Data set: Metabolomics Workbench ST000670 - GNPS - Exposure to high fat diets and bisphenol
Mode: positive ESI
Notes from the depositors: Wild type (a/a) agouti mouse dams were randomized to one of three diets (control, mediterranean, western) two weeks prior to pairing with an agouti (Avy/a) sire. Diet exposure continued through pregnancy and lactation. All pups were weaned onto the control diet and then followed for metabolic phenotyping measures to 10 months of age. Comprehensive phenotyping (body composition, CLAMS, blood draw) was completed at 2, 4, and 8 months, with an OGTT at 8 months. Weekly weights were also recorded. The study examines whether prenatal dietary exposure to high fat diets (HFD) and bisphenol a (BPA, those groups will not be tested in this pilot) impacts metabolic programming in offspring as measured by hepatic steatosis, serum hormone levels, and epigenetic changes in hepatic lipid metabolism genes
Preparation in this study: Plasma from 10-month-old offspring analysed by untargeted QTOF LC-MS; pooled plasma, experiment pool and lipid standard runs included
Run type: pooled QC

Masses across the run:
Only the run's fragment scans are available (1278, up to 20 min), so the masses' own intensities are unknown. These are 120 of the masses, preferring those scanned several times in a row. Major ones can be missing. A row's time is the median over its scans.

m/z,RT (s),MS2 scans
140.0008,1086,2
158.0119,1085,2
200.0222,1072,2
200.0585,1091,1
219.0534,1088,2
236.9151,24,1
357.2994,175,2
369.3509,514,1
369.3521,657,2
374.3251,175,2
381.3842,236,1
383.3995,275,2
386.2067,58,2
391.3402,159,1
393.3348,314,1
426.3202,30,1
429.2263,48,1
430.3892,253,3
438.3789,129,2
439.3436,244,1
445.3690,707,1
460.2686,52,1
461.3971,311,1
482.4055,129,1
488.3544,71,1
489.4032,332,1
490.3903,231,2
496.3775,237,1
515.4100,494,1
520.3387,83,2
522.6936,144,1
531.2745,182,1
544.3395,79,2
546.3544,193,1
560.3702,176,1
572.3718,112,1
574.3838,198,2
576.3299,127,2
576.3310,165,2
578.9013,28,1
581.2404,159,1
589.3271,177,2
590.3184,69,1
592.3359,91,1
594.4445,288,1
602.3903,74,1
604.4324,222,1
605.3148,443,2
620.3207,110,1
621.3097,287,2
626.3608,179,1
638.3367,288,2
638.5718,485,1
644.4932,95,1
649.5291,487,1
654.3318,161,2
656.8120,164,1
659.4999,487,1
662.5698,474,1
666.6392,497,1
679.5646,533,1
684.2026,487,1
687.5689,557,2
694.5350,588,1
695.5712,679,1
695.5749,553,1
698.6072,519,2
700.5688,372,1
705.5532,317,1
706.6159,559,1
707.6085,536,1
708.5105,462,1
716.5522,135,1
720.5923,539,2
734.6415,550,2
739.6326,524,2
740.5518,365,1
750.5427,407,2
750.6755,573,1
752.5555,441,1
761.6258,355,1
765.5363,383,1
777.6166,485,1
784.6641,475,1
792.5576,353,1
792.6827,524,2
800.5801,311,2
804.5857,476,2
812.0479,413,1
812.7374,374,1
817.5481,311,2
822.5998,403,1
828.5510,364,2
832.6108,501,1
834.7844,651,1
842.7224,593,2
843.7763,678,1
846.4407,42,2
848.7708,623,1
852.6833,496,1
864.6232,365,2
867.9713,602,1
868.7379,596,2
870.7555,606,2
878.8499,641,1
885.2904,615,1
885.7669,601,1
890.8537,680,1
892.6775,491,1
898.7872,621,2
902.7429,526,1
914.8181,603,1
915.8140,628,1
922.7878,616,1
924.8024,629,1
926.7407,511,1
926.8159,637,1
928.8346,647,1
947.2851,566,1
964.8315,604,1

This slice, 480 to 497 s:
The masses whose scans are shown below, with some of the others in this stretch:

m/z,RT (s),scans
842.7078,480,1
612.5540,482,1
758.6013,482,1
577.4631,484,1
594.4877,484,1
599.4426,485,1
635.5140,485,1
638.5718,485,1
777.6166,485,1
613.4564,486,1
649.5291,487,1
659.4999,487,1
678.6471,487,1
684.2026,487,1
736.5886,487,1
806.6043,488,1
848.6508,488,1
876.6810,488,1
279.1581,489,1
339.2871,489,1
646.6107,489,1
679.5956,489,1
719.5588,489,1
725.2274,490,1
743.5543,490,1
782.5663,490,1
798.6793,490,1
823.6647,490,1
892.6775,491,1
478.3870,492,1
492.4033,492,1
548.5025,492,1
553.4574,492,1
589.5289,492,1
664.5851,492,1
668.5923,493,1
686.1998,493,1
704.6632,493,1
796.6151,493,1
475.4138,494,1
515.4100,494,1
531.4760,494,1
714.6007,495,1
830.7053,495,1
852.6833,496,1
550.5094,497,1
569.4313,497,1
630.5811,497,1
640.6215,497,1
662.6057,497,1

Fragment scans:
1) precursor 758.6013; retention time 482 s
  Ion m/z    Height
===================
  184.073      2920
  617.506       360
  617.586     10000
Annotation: Ion formula C43H85NO7P+; adduct and structure open. Estimated probability 0.98. Likely class: Glycerophospholipids.
Fragment ions: 617.586: C41H77O3+; 184.073: C5H15NO4P+

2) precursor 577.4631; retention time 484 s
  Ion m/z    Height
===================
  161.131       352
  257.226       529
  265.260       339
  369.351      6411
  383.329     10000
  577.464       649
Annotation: Ion formula C39H61O3+; adduct and structure open. This ion alone may not settle the call. Estimated probability 0.95.
Fragment ions: 577.464: precursor; 383.329: C27H43O+; 369.351: C27H45+; 257.226: C19H29+

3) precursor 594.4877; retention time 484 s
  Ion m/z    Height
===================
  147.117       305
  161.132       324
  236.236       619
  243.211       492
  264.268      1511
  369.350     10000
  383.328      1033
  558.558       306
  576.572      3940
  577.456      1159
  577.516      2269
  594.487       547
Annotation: C39H64NO3+; most likely C39H60O3 as [M+NH4]+. No structure assigned. Estimated probability 0.94. Likely class: Steroids and steroid derivatives.
Candidates for C39H60O3 [M+NH4]+, with the chance of each: CC(C)CCCC(C)C1CCC2C3CC=C4CC(OC(=O)CCCCCOc5ccccc5)CCC4(C)C3CCC12C (0.21); CCCCCOc1ccc(C(=O)OC2CCC3(C)C(=CCC4C3CCC3(C)C(C(C)CCCC(C)C)CCC43)C2)cc1 (0.19); CCCCCCCCC1CCC2C3CC=C4CC(OC(=O)Oc5ccc(CCCCC)cc5)CCC4(C)C3CCC12C (0.14); not listed (0.46)
Fragment ions: 594.487: precursor; 577.456: C39H61O3+ (loss of NH3); 383.328: C27H43O+; 369.350: C27H45+; 264.268: C18H34N+; 243.211: C18H27+; 236.236: C16H30N+

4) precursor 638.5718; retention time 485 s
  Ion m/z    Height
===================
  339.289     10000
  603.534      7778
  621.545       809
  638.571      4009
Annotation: C39H76NO5+; most likely C39H72O5 as [M+NH4]+. No structure assigned. Estimated probability 1.00. Likely class: Glycerolipids.
Fragment ions: 638.571: precursor; 621.545: C39H73O5+ (loss of NH3); 603.534: C39H71O4+ (loss of H2O + NH3); 339.289: C21H39O3+

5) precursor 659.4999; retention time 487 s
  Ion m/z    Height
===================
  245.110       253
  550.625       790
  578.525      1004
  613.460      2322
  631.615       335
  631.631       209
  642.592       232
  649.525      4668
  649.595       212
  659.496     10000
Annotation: Comes out with scan 4, and together they fit one molecule, C39H72O5, as [M+NH4]+ there and [M+K]+ here. The ion is then C39H72KO5+.

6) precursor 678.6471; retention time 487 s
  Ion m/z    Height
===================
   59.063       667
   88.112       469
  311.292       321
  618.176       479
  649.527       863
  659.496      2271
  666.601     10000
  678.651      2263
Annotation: Reads as inorganic or metal-containing ion. This scan alone may not settle the call. Estimated probability 0.74.

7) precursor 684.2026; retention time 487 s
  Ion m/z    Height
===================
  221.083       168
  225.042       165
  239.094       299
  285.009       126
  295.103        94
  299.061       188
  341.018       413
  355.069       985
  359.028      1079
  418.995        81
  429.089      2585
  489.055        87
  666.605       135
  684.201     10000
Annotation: Reads as siloxane background ion. Estimated probability 0.95.

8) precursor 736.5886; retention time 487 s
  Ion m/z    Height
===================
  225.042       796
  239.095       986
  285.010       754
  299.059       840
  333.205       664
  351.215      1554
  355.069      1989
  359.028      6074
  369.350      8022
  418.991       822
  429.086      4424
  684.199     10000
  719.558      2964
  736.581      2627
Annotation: Ion formula probably C47H78NO5+. This scan alone may not settle the call. Much of the strong signal is not assigned to this ion.

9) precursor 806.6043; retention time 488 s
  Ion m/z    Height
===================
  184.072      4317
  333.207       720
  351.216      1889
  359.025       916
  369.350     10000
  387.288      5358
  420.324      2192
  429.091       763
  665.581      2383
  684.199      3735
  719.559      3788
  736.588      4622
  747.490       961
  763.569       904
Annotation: Mass differences fit C2H8NO4P to 665.581.

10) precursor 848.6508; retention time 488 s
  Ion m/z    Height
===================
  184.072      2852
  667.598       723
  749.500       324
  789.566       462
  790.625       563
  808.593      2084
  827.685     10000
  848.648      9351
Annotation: Ion formula probably C50H91NO7P+.

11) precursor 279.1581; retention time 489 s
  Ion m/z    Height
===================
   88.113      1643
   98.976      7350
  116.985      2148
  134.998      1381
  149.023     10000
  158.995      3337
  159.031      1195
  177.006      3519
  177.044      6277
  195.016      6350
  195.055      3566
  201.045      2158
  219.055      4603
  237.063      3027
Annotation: Ion formula C16H23O4+; adduct and structure open. May be an in-source fragment. Much of the strong signal is not assigned to this ion.

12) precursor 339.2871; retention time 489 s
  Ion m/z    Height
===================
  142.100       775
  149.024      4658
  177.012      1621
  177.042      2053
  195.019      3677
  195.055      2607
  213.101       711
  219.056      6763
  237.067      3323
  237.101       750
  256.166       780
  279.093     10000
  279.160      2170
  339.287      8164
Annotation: Ion formula probably C21H39O3+. This scan alone may not settle the call. Much of the strong signal is not assigned to this ion.

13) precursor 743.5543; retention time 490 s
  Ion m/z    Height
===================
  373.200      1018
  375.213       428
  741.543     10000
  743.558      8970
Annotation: Ion formula probably C47H76NaO5+. This ion alone may not settle the call.

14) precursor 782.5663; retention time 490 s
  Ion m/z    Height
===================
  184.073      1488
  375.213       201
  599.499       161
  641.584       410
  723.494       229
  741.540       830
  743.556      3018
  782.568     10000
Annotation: Ion formula probably C44H81NO8P+. Estimated probability 0.59.
Fragment ions: 782.568: precursor; 743.556: C42H80O8P+ (loss of C2HN); 741.540: C42H78O8P+ (loss of C2H3N); 723.494: C41H72O8P+ (loss of C3H9N); 641.584: C43H77O3+; 184.073: C5H15NO4P+

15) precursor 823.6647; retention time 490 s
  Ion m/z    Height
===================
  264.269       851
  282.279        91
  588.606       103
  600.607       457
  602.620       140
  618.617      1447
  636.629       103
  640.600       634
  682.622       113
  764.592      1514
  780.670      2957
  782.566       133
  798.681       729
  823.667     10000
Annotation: Ion formula C46H93N2NaO6P+; adduct and structure open. This scan alone may not settle the call. Estimated probability 0.93.
Fragment ions: 823.667: precursor; 764.592: C43H84NNaO6P+ (loss of C3H9N); 264.269: C18H34N+

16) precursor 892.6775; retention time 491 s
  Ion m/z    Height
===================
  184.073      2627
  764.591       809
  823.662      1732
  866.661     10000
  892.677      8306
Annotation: A weak lead: PC 44:5, C52H94NO8P, [M+H]+. Estimated probability 0.67.
Fragment ions: 892.677: precursor; 866.661: C50H93NO8P+ (loss of C2H2); 823.662: C49H92O7P+ (loss of C3H3NO); 764.591: C45H83NO6P+; 184.073: C5H15NO4P+

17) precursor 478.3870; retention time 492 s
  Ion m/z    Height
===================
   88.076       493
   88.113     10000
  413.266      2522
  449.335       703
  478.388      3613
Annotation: Ion formula probably C29H52NO4+. Estimated probability 0.82. Likely class: Steroids and steroid derivatives. This scan alone may not settle the call.
Fragment ions: 478.388: precursor; 88.113: C5H14N+; 88.076: C4H10NO+

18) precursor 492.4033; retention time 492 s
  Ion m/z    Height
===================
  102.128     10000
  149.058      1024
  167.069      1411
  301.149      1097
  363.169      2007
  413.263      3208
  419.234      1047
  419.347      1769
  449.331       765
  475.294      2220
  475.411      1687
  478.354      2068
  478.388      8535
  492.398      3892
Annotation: Ion formula probably C30H54NO4+. This scan alone may not settle the call. Estimated probability 0.85.
Fragment ions: 478.388: C29H52NO4+ (loss of CH2); 149.058: C9H9O2+; 102.128: C6H16N+

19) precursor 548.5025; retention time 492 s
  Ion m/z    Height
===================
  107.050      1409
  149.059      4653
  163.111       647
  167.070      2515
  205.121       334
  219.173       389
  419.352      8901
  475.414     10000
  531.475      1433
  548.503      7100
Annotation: [M+NH4]+ of C35H62O3; probably Irganox 1076, CCCCCCCCCCCCCCCCCCOC(=O)CCc1cc(C(C)(C)C)c(O)c(C(C)(C)C)c1 or a near isomer. Estimated probability 0.87. Likely class: Fatty Acyls.
Candidates for C35H62O3 [M+NH4]+, with the chance of each: Irganox 1076, CCCCCCCCCCCCCCCCCCOC(=O)CCc1cc(C(C)(C)C)c(O)c(C(C)(C)C)c1 (0.50); octadecyl 3-(2,3-ditert-butyl-4-hydroxyphenyl)propanoate, CCCCCCCCCCCCCCCCCCOC(=O)CCc1ccc(O)c(C(C)(C)C)c1C(C)(C)C (0.03); not listed (0.47)
Fragment ions: 548.503: precursor; 531.475: C35H63O3+ (loss of NH3); 475.414: C31H55O3+ (loss of C4H11N); 419.352: C27H47O3+; 167.070: C9H11O3+; 163.111: C11H15O+; 149.059: C9H9O2+; 107.050: C7H7O+

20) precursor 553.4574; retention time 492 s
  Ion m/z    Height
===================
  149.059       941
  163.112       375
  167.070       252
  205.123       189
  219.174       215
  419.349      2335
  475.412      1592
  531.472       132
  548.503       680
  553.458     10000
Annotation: Appears at about the same time as scan 19, and the two masses fit one molecule, C35H62O3, as [M+NH4]+ there and [M+Na]+ here. [M+Na]+ of C35H62O3; probably Irganox 1076, CCCCCCCCCCCCCCCCCCOC(=O)CCc1cc(C(C)(C)C)c(O)c(C(C)(C)C)c1 or a near isomer. Estimated probability 0.72. Likely class: Fatty Acyls. This ion alone may not settle the call.
Fragment ions: 553.458: precursor; 475.412: C29H56NaO3+ (loss of C6H6); 219.174: C15H23O+; 205.123: C13H17O2+; 167.070: C9H11O3+; 163.112: C11H15O+; 149.059: C9H9O2+

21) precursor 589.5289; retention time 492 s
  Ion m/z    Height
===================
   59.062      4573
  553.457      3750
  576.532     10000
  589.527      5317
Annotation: Ion formula C37H69N2O3+; adduct and structure open. This ion alone may not settle the call. Much of the strong signal is not assigned to this ion.

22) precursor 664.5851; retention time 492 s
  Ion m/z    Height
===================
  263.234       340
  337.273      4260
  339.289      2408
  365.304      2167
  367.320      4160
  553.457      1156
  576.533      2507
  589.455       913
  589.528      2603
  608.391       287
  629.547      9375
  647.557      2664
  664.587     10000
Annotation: Ion formula C41H78NO5+; adduct and structure open. Estimated probability 1.00.
Fragment ions: 664.587: precursor; 647.557: C41H75O5+ (loss of NH3); 629.547: C41H73O4+ (loss of H2O + NH3); 576.533: C37H70NO3+ (loss of C4H8O2); 367.320: C23H43O3+; 365.304: C23H41O3+; 339.289: C21H39O3+; 337.273: C21H37O3+

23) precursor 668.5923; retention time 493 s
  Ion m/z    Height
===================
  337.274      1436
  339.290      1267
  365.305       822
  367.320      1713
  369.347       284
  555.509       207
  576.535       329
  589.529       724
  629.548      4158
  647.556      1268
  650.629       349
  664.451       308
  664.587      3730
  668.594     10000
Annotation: Ion formula probably C42H79NNaO3+. This scan alone may not settle the call.

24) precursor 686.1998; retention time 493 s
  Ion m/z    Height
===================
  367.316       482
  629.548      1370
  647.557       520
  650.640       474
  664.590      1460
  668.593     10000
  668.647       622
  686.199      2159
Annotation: Reads as siloxane background ion. This scan alone may not settle the call. Estimated probability 0.93.

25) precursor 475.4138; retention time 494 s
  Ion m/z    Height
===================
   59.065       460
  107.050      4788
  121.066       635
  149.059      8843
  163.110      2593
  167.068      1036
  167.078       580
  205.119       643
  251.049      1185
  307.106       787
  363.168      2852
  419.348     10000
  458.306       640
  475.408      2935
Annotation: Tentatively octadecyl 3-(3-tert-butyl-4-hydroxyphenyl)propanoate, CCCCCCCCCCCCCCCCCCOC(=O)CCc1ccc(O)c(C(C)(C)C)c1 or a related isomer (C31H54O3, [M+H]+). Estimated probability 0.57. Likely class: Fatty Acyls.
Fragment ions: 419.348: C27H47O3+ (loss of C4H8); 149.059: C9H9O2+; 121.066: C8H9O+; 107.050: C7H7O+

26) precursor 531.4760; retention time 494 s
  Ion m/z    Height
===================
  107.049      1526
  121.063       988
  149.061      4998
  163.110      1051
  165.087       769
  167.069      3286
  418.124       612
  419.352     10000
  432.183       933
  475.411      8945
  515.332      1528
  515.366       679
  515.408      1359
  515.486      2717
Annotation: Comes out with scan 19, and together they fit one molecule, C35H62O3, as [M+NH4]+ there and [M+H]+ here. From this scan alone: Mass differences fit C4H8 to 475.411. Candidate ion formulas, none certain: C35H63O3+ 0.73. The first would be C35H62O3 as [M+H]+. Under C35H63O3+: fragments: 475.411 C31H55O3+, 419.352 C27H47O3+, 167.069 C9H11O3+, 163.110 C11H15O+, 149.061 C9H9O2+, 107.049 C7H7O+.

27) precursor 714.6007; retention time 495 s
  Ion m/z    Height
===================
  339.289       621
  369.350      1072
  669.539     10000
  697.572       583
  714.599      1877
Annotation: Mass differences fit C2H7N to 669.539. Candidate ion formulas, none certain: C45H80NO5+ 0.56; C40H80N3O7+ 0.43. The first would be C45H76O5 as [M+NH4]+. Under C45H80NO5+: assigned product ions: 697.572 C45H77O5+, 669.539 C43H73O5+, 369.350 C27H45+, 339.289 C21H39O3+.

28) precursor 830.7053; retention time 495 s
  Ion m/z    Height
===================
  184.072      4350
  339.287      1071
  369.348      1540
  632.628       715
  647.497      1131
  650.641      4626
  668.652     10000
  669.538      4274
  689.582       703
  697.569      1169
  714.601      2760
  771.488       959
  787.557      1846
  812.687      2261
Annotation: Mass differences fit C6H10O5 to 668.652, C6H12O6 to 650.641.

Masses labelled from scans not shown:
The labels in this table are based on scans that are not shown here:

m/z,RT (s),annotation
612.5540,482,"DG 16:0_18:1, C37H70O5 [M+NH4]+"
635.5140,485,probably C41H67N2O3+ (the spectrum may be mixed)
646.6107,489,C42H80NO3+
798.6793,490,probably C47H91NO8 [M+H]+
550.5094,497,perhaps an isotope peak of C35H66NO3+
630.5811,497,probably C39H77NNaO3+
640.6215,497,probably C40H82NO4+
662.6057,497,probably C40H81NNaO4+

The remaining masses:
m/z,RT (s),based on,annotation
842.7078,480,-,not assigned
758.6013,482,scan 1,C43H85NO7P+
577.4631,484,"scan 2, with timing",probably [M+H]+ of the molecule that gives 594.4877 (C39H60O3)
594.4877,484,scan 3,probably C39H60O3 [M+NH4]+
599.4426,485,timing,probably [M+Na]+ of the molecule that gives 594.4877 (C39H60O3)
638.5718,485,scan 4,probably C39H72O5 [M+NH4]+
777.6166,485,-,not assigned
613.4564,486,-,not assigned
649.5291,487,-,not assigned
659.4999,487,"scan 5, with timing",probably [M+K]+ of the molecule that gives 638.5718 (C39H72O5)
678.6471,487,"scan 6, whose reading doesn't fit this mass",not assigned
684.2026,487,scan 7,probably a siloxane background ion
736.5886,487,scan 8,tentatively C47H78NO5+ (the spectrum may be mixed)
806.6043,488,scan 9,not assigned
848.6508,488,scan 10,tentatively C50H91NO7P+
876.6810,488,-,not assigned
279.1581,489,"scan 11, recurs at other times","probably C16H23O4+ (the spectrum may be mixed) (perhaps background, or a peak's tail)"
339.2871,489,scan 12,tentatively C21H39O3+ (the spectrum may be mixed)
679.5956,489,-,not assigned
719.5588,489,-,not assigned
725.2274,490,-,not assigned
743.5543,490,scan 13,tentatively C47H76NaO5+
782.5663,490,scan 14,tentatively C44H81NO8P+
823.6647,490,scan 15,probably C46H93N2NaO6P+
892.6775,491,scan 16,"tentatively PC 44:5, C52H94NO8P [M+H]+"
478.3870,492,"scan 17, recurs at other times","tentatively C29H52NO4+ (perhaps background, or a peak's tail)"
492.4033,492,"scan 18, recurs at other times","tentatively C30H54NO4+ (perhaps background, or a peak's tail)"
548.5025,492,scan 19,"likely Irganox 1076 or an isomer, C35H62O3 [M+NH4]+, usually a lab contaminant"
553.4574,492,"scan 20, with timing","probably [M+Na]+ of the molecule that gives 548.5025 (likely Irganox 1076 or an isomer), usually a lab contaminant"
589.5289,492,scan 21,probably C37H69N2O3+ (the spectrum may be mixed)
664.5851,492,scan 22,C41H78NO5+
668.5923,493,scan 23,tentatively C42H79NNaO3+
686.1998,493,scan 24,probably a siloxane background ion
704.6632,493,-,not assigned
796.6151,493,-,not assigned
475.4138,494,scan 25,"tentatively octadecyl 3-(3-tert-butyl-4-hydroxyphenyl)propanoate or an isomer, C31H54O3 [M+H]+, usually a lab contaminant"
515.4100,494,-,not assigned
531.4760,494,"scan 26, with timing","probably [M+H]+ of the molecule that gives 548.5025 (likely Irganox 1076 or an isomer), usually a lab contaminant"
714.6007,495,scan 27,not assigned
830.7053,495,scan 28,not assigned
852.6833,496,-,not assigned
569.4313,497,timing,"probably [M+K]+ of the molecule that gives 548.5025 (likely Irganox 1076 or an isomer), usually a lab contaminant"

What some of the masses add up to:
- At 484 s, 3 masses probably come from one molecule, C39H60O3: 594.4877 [M+NH4]+, 577.4631 [M+H]+ and 599.4426 [M+Na]+.
- At 485 s, 2 masses probably come from one molecule, C39H72O5: 638.5718 [M+NH4]+ and 659.4999 [M+K]+.
- At 492 s, 4 masses probably come from one molecule, likely Irganox 1076 or an isomer (C35H62O3), usually a lab contaminant: 548.5025 [M+NH4]+, 531.4760 [M+H]+, 553.4574 [M+Na]+ and 569.4313 [M+K]+.